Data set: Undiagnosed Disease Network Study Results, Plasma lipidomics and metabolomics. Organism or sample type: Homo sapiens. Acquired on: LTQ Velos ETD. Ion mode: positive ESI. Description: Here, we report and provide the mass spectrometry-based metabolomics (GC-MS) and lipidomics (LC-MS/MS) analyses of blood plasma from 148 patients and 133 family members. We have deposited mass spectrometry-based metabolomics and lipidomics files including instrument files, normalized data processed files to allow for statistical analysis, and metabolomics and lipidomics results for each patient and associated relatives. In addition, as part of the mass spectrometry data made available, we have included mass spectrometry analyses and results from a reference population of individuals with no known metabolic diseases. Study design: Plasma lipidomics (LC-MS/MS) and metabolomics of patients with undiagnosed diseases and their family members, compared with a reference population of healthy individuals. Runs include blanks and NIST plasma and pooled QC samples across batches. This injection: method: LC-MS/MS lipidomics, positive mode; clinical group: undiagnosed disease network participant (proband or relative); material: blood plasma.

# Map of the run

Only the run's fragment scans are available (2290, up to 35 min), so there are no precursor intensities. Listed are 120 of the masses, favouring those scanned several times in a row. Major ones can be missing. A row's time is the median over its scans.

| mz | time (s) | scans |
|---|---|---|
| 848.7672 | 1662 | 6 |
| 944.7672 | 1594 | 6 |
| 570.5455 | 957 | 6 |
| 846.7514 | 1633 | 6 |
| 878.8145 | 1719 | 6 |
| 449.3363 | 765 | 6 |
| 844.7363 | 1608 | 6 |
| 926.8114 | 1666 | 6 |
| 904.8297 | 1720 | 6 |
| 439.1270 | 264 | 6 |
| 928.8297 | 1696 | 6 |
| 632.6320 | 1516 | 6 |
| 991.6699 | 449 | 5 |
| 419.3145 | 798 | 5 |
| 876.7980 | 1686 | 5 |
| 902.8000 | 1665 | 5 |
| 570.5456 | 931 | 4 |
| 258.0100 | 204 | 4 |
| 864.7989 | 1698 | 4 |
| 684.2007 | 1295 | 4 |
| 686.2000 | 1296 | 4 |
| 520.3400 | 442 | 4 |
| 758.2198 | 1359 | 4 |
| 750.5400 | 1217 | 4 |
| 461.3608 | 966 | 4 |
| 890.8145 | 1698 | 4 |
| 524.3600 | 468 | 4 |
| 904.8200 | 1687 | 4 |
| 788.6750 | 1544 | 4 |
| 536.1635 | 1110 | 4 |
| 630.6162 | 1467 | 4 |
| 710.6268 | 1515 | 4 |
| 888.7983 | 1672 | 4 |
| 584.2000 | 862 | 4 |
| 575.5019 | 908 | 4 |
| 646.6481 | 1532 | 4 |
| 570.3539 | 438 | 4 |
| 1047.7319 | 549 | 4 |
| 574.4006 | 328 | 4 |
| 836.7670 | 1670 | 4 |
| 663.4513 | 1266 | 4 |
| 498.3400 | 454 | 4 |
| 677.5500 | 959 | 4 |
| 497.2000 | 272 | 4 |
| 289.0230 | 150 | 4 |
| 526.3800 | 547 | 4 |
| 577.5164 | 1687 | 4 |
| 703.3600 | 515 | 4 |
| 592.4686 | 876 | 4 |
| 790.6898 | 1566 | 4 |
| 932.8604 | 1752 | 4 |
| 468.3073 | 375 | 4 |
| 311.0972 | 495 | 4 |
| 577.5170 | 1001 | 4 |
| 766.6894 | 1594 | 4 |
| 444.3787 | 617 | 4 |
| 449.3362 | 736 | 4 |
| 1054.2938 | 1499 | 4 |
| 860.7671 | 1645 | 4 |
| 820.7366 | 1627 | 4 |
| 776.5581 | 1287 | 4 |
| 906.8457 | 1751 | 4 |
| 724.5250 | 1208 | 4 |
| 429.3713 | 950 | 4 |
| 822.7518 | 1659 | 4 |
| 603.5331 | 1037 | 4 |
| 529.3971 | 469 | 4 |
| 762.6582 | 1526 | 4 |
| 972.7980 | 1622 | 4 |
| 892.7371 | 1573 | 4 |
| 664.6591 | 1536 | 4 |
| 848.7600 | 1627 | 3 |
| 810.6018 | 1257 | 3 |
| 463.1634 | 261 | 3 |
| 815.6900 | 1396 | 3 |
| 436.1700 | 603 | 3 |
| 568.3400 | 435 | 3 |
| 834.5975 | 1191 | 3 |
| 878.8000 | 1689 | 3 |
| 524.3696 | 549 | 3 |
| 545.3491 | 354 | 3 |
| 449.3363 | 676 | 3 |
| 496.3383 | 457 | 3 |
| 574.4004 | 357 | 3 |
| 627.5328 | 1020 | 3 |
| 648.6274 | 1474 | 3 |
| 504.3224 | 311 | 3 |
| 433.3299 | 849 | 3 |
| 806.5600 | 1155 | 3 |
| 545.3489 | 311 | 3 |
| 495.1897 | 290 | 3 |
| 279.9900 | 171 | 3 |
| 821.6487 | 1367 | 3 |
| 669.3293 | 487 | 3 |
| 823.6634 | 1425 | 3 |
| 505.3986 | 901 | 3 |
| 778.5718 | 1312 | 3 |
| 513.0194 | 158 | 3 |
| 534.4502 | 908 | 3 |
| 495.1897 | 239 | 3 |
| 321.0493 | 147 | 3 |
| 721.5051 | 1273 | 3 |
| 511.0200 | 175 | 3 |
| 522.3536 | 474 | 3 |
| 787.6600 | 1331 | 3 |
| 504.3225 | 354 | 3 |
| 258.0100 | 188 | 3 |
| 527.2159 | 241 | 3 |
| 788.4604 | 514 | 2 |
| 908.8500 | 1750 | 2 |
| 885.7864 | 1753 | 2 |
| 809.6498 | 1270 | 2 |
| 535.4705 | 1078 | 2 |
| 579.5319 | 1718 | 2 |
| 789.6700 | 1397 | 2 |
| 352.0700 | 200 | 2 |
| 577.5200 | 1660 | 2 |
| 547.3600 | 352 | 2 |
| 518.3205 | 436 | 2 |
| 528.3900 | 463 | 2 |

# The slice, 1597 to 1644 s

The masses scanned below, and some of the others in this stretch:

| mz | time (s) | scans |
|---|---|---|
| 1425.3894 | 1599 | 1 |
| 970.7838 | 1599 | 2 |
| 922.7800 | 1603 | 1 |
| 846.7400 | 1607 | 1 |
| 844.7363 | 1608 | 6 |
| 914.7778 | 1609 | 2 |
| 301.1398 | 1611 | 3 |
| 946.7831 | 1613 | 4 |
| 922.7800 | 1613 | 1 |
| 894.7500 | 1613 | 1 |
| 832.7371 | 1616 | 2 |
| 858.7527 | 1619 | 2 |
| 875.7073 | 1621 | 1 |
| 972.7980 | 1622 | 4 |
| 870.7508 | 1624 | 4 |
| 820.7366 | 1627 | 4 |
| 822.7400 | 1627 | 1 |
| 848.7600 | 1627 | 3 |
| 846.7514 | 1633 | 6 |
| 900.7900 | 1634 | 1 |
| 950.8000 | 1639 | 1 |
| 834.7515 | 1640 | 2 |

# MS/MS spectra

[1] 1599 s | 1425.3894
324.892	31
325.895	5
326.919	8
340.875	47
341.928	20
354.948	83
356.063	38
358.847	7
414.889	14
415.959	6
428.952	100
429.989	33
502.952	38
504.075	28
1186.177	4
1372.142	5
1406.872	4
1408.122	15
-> Likely siloxane background ion. A better scan would help confirm this.

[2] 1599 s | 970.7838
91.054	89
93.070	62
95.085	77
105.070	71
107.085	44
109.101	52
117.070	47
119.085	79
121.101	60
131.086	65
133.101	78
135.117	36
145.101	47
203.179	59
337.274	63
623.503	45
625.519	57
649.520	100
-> triacylglycerol; TG 60:11; C63H100O6; [M+NH4]+.
Fragment ions:
91.054 C7H7+
93.070 C7H9+
95.085 C7H11+
105.070 C8H9+
107.085 C8H11+
109.101 C8H13+
117.070 C9H9+
119.085 C9H11+
121.101 C9H13+
131.086 C10H11+
133.101 C10H13+
135.117 C10H15+
145.101 C11H13+
203.179 C15H23+
337.274 C21H37O3+
623.503 C41H67O4+
625.519 C41H69O4+
649.520 C43H69O4+

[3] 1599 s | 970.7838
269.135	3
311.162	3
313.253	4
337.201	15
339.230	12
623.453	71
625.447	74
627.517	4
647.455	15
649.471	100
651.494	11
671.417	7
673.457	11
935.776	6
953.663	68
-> Ion formula probably C63H104NO6+. Class: Glycerolipids.
Fragment ions:
337.201 C19H29O5+
623.453 C39H61NO5+•
625.447 C39H61O6+
647.455 C41H61NO5+•
649.471 C41H63NO5+•

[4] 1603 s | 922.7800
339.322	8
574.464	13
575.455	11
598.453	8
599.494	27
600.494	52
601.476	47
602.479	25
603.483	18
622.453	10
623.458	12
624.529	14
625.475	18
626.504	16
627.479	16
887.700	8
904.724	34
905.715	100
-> Ion formula probably C59H104NO6+. A better scan would help confirm this.

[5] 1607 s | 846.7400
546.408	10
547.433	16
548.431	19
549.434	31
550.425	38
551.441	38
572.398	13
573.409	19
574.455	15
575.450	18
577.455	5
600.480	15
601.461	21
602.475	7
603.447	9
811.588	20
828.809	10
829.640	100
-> Ion formula probably C53H98NO6+. What was isolated is the M+2 isotope of that ion.

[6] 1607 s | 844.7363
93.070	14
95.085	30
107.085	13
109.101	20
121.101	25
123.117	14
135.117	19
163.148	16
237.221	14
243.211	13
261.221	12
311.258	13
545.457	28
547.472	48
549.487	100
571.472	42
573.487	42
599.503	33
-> Level 3: TG 50:4 | C53H94O6 | [M+NH4]+. Only the total of carbons and double bonds is known.
Fragment ions:
93.070 C7H9+
95.085 C7H11+
107.085 C8H11+
109.101 C8H13+
121.101 C9H13+
123.117 C9H15+
135.117 C10H15+
163.148 C12H19+
237.221 C16H29O+
243.211 C18H27+
261.221 C18H29O+
311.258 C19H35O3+
545.457 C35H61O4+
547.472 C35H63O4+
549.487 C35H65O4+
571.472 C37H63O4+
573.487 C37H65O4+
599.503 C39H67O4+

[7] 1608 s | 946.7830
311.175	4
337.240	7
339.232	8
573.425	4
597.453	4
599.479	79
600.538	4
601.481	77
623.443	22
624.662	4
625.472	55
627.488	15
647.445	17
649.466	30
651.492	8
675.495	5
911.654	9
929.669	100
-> Ion formula probably C61H104NO6+.

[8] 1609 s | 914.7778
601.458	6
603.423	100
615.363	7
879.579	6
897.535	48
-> Ion formula probably C57H104NO7+.
Fragment ions:
603.423 C36H59O7+

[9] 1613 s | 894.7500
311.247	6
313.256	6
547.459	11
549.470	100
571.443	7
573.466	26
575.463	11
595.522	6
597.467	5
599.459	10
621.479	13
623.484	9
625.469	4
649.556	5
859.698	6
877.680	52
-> Ion formula probably C57H100NO6+.

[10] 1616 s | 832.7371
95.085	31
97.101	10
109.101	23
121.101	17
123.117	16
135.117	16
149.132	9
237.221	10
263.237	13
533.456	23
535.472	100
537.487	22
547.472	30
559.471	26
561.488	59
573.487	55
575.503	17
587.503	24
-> [M+NH4]+ of TG 49:3, C52H94O6 (rule-based lipid annotation). Only the total of carbons and double bonds is known.
Fragment ions:
95.085 C7H11+
97.101 C7H13+
109.101 C8H13+
121.101 C9H13+
123.117 C9H15+
135.117 C10H15+
149.132 C11H17+
237.221 C16H29O+
263.237 C18H31O+
533.456 C34H61O4+
535.472 C34H63O4+
537.487 C34H65O4+
547.472 C35H63O4+
559.471 C36H63O4+
561.488 C36H65O4+
573.487 C37H65O4+
575.503 C37H67O4+
587.503 C38H67O4+

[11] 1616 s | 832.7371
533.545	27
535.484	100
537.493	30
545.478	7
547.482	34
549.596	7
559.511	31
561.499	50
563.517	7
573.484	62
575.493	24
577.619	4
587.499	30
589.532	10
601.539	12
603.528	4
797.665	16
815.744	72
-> Ion formula probably C52H98NO6+.

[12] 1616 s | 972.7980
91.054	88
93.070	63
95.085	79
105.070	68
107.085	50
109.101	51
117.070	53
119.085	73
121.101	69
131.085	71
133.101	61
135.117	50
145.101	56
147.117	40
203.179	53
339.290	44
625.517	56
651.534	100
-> triacylglycerol; TG 60:10; C63H102O6; [M+NH4]+.
Fragment ions:
91.054 C7H7+
93.070 C7H9+
95.085 C7H11+
105.070 C8H9+
107.085 C8H11+
109.101 C8H13+
117.070 C9H9+
119.085 C9H11+
121.101 C9H13+
131.085 C10H11+
133.101 C10H13+
135.117 C10H15+
145.101 C11H13+
147.117 C11H15+
203.179 C15H23+
339.290 C21H39O3+
625.517 C41H69O4+
651.534 C43H71O4+

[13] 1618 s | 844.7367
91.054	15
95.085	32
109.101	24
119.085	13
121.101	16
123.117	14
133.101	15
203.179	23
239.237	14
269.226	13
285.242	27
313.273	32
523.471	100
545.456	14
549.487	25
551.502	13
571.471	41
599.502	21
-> triacylglycerol; TG 50:4; C53H94O6; [M+NH4]+.
Fragment ions:
91.054 C7H7+
95.085 C7H11+
109.101 C8H13+
119.085 C9H11+
121.101 C9H13+
123.117 C9H15+
133.101 C10H13+
203.179 C15H23+
239.237 C16H31O+
269.226 C20H29+
285.242 C17H33O3+
313.273 C19H37O3+
523.471 C33H63O4+
545.456 C35H61O4+
549.487 C35H65O4+
551.502 C35H67O4+
571.471 C37H63O4+
599.502 C39H67O4+

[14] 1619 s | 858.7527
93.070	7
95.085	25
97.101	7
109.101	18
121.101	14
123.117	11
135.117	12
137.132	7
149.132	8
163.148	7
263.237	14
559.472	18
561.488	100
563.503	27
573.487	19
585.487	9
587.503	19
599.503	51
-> Lipid: TG 51:4 (C54H96O6, [M+NH4]+). Only the total of carbons and double bonds is known.
Fragment ions:
93.070 C7H9+
95.085 C7H11+
97.101 C7H13+
109.101 C8H13+
121.101 C9H13+
123.117 C9H15+
135.117 C10H15+
137.132 C10H17+
149.132 C11H17+
163.148 C12H19+
263.237 C18H31O+
559.472 C36H63O4+
561.488 C36H65O4+
563.503 C36H67O4+
573.487 C37H65O4+
585.487 C38H65O4+
587.503 C38H67O4+
599.503 C39H67O4+

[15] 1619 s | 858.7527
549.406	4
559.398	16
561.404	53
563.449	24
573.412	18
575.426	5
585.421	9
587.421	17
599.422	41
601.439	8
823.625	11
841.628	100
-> Composition C54H100NO6+; not identified further. A better scan would help confirm this. Much of the strong signal is not assigned to this ion.

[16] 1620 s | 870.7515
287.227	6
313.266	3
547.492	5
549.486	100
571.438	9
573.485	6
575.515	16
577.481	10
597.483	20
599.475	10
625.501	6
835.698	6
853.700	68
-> Ion formula probably C55H100NO6+.
Fragment ions:
547.492 C32H67O6+
549.486 C35H65O4+
573.485 C37H65O4+
577.481 C36H65O5+

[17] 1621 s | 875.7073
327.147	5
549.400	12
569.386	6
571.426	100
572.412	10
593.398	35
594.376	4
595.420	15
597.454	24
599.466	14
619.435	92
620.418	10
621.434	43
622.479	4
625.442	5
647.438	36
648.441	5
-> Composition C55H96NaO6+; not identified further. A better scan would help confirm this.

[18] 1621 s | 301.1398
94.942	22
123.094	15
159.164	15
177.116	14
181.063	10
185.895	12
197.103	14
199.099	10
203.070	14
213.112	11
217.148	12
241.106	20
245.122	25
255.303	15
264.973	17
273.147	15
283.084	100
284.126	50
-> Composition C16H22NaO4+; not identified further. This ion alone may not settle the call.

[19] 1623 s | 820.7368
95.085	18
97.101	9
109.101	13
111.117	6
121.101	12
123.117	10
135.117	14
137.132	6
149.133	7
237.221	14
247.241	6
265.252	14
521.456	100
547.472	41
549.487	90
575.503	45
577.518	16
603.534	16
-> triacylglycerol; TG 48:2; C51H94O6; [M+NH4]+.
Fragment ions:
95.085 C7H11+
97.101 C7H13+
109.101 C8H13+
111.117 C8H15+
121.101 C9H13+
123.117 C9H15+
135.117 C10H15+
137.132 C10H17+
149.133 C11H17+
237.221 C16H29O+
247.241 C18H31+
265.252 C18H33O+
521.456 C33H61O4+
547.472 C35H63O4+
549.487 C35H65O4+
575.503 C37H67O4+
577.518 C37H69O4+
603.534 C39H71O4+

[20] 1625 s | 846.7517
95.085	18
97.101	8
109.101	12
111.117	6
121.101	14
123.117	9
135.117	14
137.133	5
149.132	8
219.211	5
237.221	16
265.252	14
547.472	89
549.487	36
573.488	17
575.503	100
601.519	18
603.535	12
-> Level 3: TG 50:3 | C53H96O6 | [M+NH4]+. Only the total of carbons and double bonds is known.
Fragment ions:
95.085 C7H11+
97.101 C7H13+
109.101 C8H13+
111.117 C8H15+
121.101 C9H13+
123.117 C9H15+
135.117 C10H15+
137.133 C10H17+
149.132 C11H17+
219.211 C16H27+
237.221 C16H29O+
265.252 C18H33O+
547.472 C35H63O4+
549.487 C35H65O4+
573.488 C37H65O4+
575.503 C37H67O4+
601.519 C39H69O4+
603.535 C39H71O4+

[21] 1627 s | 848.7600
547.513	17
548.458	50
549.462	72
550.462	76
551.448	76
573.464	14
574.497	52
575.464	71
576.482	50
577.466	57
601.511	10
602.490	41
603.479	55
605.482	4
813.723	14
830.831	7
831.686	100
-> Ion formula probably C53H100NO6+. What was isolated is the M+2 isotope of that ion.

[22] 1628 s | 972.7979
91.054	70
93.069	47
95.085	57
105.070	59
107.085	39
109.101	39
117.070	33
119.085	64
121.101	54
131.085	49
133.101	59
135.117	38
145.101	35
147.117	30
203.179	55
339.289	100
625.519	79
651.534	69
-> Level 3: TG 60:10 | C63H102O6 | [M+NH4]+. Sum composition; the individual chains are not resolved.
Fragment ions:
91.054 C7H7+
93.069 C7H9+
95.085 C7H11+
105.070 C8H9+
107.085 C8H11+
109.101 C8H13+
117.070 C9H9+
119.085 C9H11+
121.101 C9H13+
131.085 C10H11+
133.101 C10H13+
135.117 C10H15+
145.101 C11H13+
147.117 C11H15+
203.179 C15H23+
339.289 C21H39O3+
625.519 C41H69O4+
651.534 C43H71O4+

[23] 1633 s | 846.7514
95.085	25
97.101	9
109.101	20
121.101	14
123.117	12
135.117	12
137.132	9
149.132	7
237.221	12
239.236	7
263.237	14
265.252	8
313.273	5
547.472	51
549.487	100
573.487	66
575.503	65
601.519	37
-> triacylglycerol; TG 50:3; C53H96O6; [M+NH4]+.
Fragment ions:
95.085 C7H11+
97.101 C7H13+
109.101 C8H13+
121.101 C9H13+
123.117 C9H15+
135.117 C10H15+
137.132 C10H17+
149.132 C11H17+
237.221 C16H29O+
239.236 C16H31O+
263.237 C18H31O+
265.252 C18H33O+
313.273 C19H37O3+
547.472 C35H63O4+
549.487 C35H65O4+
573.487 C37H65O4+
575.503 C37H67O4+
601.519 C39H69O4+

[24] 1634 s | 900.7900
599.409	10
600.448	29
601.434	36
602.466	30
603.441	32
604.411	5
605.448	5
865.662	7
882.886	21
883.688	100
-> Ion formula probably C57H104NO6+. What was isolated is the M+2 isotope of that ion.

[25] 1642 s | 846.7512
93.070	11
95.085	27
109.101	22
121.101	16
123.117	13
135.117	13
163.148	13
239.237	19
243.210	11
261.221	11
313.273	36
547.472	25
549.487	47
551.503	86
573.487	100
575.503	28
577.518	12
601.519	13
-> triacylglycerol; TG 50:3; C53H96O6; [M+NH4]+.
Fragment ions:
93.070 C7H9+
95.085 C7H11+
109.101 C8H13+
121.101 C9H13+
123.117 C9H15+
135.117 C10H15+
163.148 C12H19+
239.237 C16H31O+
243.210 C18H27+
261.221 C18H29O+
313.273 C19H37O3+
547.472 C35H63O4+
549.487 C35H65O4+
551.503 C35H67O4+
573.487 C37H65O4+
575.503 C37H67O4+
577.518 C37H69O4+
601.519 C39H69O4+

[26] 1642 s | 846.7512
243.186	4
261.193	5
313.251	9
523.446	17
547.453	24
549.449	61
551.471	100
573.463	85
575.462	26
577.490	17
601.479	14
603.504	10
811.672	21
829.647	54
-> Composition C53H100NO6+; not identified further. A better scan would help confirm this. Much of the strong signal is not assigned to this ion.

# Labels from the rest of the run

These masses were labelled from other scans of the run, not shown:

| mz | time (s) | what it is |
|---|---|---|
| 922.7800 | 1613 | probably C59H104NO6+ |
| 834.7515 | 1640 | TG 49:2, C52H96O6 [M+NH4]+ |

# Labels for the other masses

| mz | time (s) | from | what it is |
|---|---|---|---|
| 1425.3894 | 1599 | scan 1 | probably a siloxane background ion |
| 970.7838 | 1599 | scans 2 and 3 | TG 60:11, C63H100O6 [M+NH4]+ |
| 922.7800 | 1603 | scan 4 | tentatively C59H104NO6+ |
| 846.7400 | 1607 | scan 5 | perhaps an isotope peak of C53H98NO6+ |
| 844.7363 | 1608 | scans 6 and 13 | TG 50:4, C53H94O6 [M+NH4]+ |
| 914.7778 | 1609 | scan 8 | tentatively C57H104NO7+ |
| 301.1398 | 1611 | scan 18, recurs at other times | probably C16H22NaO4+ (perhaps background, or a peak's tail) |
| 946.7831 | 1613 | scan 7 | tentatively C61H104NO6+ |
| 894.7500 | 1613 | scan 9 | tentatively C57H100NO6+ |
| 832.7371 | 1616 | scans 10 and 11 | TG 49:3, C52H94O6 [M+NH4]+ |
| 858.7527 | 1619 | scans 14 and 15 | TG 51:4, C54H96O6 [M+NH4]+ |
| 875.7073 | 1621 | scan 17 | probably C55H96NaO6+ |
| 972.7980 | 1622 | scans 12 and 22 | TG 60:10, C63H102O6 [M+NH4]+ |
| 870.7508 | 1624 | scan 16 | tentatively C55H100NO6+ |
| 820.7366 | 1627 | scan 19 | TG 48:2, C51H94O6 [M+NH4]+ |
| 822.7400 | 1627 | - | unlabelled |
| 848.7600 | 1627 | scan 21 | perhaps an isotope peak of C53H100NO6+ |
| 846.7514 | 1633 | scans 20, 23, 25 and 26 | TG 50:3, C53H96O6 [M+NH4]+ |
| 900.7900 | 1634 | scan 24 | perhaps an isotope peak of C57H104NO6+ |
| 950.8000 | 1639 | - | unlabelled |